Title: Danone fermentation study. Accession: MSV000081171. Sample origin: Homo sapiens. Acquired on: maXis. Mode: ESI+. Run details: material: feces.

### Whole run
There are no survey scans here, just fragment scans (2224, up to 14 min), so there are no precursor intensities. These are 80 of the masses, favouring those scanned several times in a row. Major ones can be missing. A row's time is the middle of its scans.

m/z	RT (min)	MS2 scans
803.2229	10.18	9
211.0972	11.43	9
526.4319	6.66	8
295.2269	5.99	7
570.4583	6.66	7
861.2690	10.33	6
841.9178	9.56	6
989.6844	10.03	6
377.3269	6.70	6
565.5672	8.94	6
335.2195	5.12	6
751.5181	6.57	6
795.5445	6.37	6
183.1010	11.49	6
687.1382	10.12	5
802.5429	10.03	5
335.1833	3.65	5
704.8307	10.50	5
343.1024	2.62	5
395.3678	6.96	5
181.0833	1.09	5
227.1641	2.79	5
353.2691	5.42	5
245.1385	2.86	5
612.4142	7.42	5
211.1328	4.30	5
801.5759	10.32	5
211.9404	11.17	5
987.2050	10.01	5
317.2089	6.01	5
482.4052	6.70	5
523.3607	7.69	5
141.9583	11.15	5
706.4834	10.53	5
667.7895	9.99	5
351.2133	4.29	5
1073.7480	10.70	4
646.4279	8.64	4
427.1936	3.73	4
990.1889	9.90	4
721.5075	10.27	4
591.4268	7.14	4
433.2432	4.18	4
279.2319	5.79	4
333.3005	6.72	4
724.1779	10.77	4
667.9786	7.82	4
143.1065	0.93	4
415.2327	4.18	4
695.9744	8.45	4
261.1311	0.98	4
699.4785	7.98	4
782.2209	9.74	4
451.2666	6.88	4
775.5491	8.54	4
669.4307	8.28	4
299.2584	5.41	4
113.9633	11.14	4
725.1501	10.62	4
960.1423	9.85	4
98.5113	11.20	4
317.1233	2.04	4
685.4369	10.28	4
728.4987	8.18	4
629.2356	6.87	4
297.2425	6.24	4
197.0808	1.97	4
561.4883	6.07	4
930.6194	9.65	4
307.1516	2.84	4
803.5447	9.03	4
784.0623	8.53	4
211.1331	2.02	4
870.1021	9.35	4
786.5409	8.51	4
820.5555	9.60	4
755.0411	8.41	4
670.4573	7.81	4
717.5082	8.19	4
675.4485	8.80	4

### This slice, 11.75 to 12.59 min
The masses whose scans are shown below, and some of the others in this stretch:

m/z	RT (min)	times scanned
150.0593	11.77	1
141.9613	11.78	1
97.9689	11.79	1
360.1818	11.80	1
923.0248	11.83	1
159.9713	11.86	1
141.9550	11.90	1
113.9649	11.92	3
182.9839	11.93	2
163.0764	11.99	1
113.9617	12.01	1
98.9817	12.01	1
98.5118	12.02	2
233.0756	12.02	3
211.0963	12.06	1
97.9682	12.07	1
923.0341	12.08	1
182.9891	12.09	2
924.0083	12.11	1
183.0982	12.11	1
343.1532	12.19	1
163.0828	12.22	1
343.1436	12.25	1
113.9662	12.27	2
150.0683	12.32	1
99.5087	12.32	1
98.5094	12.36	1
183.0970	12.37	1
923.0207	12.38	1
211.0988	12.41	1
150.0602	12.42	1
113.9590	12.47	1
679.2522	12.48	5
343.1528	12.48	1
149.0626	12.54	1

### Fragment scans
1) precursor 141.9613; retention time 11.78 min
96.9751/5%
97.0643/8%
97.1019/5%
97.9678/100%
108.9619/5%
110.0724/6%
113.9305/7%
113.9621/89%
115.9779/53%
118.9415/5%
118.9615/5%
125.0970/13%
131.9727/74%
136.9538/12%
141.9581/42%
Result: Likely inorganic or metal-containing ion.

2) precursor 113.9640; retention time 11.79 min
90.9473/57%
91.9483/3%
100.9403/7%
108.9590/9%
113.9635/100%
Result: Probably not a sample metabolite as such: iron adduct ion, FeC2H4NO+.

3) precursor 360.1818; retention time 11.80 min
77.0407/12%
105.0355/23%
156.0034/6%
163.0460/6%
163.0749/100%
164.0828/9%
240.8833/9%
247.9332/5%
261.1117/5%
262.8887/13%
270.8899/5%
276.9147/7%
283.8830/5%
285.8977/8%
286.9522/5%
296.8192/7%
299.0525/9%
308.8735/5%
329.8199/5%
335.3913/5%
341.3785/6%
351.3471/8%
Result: Ion formula probably C20H26NO5+.
Peak formulas, by exact mass:
  261.1117 C15H17O4+ (loss of C5H9NO)
  163.0749 C10H11O2+ (loss of C10H15NO3)

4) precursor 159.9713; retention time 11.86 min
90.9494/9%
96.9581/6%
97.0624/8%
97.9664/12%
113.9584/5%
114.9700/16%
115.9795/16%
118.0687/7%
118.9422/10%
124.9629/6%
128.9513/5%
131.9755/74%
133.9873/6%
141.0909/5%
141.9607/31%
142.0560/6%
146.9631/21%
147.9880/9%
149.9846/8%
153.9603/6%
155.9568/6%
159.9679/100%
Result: Likely inorganic or metal-containing ion.

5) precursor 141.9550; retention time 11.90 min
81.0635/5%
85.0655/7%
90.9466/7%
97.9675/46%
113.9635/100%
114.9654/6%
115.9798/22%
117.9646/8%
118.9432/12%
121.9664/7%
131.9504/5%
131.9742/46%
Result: Likely inorganic or metal-containing ion.

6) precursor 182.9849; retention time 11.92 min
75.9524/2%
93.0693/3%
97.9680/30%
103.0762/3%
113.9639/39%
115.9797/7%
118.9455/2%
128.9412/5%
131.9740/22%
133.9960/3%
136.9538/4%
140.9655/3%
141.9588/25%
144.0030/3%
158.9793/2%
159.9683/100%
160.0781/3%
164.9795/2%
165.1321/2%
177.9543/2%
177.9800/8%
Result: Likely inorganic or metal-containing ion.

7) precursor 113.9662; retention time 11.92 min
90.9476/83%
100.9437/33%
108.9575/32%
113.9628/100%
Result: Likely inorganic or metal-containing ion. This scan alone may not settle the call.

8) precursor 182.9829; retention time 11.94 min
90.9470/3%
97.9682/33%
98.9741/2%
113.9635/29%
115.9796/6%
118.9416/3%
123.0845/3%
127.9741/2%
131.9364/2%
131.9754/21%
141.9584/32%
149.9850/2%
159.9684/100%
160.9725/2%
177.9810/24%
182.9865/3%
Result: Likely inorganic or metal-containing ion.

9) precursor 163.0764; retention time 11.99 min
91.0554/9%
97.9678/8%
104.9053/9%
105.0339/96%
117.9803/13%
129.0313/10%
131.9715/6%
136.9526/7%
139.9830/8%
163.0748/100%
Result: C10H11O2+; most likely C10H10O2 as [M+H]+. No structure assigned. This scan alone may not settle the call.
Chance of each structure for C10H10O2 [M+H]+:
  Allyl benzoate, C=CCOC(=O)c1ccccc1 31%
  Benzoylacetone, CC(=O)CC(=O)c1ccccc1 8%
  1-(7-methoxycyclohepta-1,3,4,6-tetraen-1-yl)ethanone, COC1=CC=C=CC=C1C(C)=O 4%
  other 57%
Peak formulas, by exact mass:
  163.0748 precursor
  105.0339 C7H5O+ (loss of C3H6O)

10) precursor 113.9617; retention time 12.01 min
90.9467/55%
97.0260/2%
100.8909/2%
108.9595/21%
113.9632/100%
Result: Likely inorganic or metal-containing ion. This scan alone may not settle the call.

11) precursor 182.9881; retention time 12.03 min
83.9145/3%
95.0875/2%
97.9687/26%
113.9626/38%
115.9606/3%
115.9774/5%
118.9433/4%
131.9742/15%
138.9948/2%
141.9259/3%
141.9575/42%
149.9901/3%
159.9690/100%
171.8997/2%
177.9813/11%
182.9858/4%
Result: Likely inorganic or metal-containing ion.

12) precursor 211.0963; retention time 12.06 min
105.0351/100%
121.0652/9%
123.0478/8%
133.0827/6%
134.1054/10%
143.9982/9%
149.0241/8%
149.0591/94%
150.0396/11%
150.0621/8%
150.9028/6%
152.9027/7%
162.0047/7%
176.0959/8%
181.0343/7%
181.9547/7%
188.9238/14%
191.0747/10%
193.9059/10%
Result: Composition C11H15O4+; not identified further. This scan alone may not settle the call. Some main peaks are unassigned, so the spectrum may be mixed.

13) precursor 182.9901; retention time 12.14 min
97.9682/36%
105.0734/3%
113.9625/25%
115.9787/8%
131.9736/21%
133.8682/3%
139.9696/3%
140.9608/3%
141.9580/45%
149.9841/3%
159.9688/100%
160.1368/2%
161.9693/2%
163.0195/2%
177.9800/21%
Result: Likely inorganic or metal-containing ion.

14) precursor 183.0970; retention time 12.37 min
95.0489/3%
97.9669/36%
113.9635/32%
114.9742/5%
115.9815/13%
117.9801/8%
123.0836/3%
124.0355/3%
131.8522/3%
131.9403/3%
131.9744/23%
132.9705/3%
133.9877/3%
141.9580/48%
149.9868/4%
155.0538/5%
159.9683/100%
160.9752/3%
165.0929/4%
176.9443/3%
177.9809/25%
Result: Likely inorganic or metal-containing ion.

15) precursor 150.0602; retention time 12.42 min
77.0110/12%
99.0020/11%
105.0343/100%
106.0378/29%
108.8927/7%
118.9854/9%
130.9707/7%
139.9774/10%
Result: Ion formula probably C7H10NaO2+. What was isolated is the M+1 isotope of that ion.

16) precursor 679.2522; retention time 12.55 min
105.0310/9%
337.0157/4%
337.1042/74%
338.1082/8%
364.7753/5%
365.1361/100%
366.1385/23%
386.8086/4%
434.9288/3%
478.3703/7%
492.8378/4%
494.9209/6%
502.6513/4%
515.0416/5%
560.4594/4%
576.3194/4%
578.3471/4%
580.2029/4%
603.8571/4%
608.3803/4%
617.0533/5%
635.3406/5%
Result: Tentative formulas, best first: C38H40NaO10+, score 0.14. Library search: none.

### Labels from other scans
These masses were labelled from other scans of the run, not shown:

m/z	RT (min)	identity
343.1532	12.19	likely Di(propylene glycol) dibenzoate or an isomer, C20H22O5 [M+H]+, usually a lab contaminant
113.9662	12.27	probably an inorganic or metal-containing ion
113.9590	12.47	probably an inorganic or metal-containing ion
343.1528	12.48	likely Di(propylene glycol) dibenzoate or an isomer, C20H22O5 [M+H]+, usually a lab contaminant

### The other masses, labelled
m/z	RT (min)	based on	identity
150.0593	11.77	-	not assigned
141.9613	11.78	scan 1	probably an inorganic or metal-containing ion
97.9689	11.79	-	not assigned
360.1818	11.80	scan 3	tentatively C20H26NO5+
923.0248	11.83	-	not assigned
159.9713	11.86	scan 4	probably an inorganic or metal-containing ion
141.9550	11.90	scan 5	probably an inorganic or metal-containing ion
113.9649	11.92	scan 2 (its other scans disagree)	probably an iron adduct ion
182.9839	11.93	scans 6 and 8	probably an inorganic or metal-containing ion
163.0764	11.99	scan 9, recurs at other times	probably C10H10O2 [M+H]+ (perhaps background, or a peak's tail)
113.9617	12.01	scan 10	probably an inorganic or metal-containing ion
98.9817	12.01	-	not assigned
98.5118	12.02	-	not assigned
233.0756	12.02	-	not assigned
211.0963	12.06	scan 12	probably C11H15O4+ (the spectrum may be mixed)
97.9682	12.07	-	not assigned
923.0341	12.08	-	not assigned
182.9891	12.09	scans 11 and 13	probably an inorganic or metal-containing ion
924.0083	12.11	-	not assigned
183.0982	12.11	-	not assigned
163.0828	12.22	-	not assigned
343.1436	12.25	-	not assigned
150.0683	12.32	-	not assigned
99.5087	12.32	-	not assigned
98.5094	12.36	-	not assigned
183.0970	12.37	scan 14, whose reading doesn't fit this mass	not assigned
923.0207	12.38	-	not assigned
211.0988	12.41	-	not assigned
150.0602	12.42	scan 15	perhaps an isotope peak of C7H10NaO2+
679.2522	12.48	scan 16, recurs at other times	not assigned (perhaps background, or a peak's tail)
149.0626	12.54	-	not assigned